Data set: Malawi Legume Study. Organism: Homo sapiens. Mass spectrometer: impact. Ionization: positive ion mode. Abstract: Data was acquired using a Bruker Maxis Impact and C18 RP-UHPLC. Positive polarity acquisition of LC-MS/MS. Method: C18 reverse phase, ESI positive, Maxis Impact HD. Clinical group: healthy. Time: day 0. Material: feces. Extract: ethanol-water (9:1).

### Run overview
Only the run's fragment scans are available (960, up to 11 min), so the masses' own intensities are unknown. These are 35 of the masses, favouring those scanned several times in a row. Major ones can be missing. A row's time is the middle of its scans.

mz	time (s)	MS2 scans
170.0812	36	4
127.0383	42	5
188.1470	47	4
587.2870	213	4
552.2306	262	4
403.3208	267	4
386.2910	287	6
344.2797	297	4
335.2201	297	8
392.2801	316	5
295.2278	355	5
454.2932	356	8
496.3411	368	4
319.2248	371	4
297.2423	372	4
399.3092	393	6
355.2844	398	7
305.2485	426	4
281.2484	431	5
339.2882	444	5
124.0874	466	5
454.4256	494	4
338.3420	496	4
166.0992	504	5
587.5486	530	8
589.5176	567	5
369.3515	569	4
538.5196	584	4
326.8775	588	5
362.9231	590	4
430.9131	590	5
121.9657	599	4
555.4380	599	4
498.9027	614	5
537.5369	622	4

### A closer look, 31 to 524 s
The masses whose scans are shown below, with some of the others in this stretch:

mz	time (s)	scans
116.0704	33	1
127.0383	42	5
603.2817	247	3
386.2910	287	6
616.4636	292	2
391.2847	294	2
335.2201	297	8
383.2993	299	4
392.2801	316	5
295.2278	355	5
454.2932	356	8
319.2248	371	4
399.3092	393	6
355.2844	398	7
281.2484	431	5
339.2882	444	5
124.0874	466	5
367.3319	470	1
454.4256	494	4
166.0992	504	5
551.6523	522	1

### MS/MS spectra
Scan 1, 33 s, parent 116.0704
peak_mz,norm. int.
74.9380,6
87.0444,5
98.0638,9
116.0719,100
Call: The ion is C5H10NO2+.

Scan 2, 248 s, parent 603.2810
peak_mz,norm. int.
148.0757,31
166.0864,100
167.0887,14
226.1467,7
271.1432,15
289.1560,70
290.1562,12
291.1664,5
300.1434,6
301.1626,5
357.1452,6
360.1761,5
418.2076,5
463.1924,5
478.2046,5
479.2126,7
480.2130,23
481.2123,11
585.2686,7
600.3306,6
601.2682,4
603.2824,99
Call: Ion formula probably C33H39N4O7+. Confidence 0.53.
Peaks:
  148.0757 C9H10NO+
  166.0864 C9H12NO2+
  271.1432 C16H19N2O2+
  289.1560 C16H21N2O3+
  291.1664 C11H23N4O5+
  300.1434 C14H22NO6+
  357.1452 C19H21N2O5+
  463.1924 C31H27O4+
  478.2046 C31H28NO4+
  480.2130 C26H30N3O6+
  481.2123 C30H29N2O4+
  585.2686 C33H37N4O6+ loss of H2O
  603.2824 C33H39N4O7+ (precursor)

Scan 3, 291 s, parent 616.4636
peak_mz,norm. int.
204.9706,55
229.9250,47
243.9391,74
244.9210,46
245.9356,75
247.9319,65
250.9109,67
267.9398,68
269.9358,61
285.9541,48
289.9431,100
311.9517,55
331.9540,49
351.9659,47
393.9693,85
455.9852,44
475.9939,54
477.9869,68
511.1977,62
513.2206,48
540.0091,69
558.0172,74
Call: The ion is C30H66NO11+. A better scan would help confirm this. Much of the strong signal is not assigned to this ion.

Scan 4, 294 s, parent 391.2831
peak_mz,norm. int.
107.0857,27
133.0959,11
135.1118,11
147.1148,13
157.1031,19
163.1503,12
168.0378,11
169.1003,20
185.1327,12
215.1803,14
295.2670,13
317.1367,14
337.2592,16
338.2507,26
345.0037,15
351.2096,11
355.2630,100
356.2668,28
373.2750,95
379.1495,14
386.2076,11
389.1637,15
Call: The ion is C24H39O4+.

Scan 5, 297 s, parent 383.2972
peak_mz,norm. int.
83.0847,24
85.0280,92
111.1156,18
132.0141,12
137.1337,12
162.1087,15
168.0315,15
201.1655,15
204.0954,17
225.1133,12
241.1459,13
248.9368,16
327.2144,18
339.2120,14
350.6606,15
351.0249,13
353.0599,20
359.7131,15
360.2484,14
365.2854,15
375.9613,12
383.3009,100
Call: Ion formula probably C22H40NO4+. What was isolated is the M+1 isotope of that ion.

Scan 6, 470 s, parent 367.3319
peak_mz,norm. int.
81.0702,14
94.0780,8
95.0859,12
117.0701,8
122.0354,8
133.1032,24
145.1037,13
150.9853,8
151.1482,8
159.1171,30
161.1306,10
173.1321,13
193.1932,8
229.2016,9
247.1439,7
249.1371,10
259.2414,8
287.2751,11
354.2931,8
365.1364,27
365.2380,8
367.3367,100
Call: Small ions: 159.1171 C12H15+, 151.1482 C11H19+, 117.0701 C9H9+, 95.0859 C7H11+, 81.0702 C6H9+. Formula: undetermined. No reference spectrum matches.

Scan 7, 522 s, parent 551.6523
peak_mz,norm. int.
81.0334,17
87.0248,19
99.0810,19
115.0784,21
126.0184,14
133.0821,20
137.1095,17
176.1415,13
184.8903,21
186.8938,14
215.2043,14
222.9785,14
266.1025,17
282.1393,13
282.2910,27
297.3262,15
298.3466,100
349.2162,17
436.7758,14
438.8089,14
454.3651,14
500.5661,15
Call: Small ions: 126.0184 C5H4NO3+, 99.0810 C6H11O+. Formula: undetermined. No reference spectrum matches.

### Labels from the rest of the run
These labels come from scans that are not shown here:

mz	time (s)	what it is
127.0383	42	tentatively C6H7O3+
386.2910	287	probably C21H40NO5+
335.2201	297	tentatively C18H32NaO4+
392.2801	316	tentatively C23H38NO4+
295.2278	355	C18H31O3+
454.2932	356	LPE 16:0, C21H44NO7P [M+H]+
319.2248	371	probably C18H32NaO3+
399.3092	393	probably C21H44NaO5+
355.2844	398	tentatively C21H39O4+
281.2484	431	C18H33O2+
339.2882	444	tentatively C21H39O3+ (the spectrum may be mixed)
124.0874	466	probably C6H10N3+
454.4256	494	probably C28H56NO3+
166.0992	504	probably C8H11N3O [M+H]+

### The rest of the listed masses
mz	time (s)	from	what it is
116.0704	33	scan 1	probably C5H10NO2+
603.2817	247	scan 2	tentatively C33H39N4O7+
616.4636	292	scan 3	probably C30H66NO11+ (the spectrum may be mixed)
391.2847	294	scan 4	probably C24H39O4+
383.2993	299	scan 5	perhaps an isotope peak of C22H40NO4+
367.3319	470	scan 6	unknown
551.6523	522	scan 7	unknown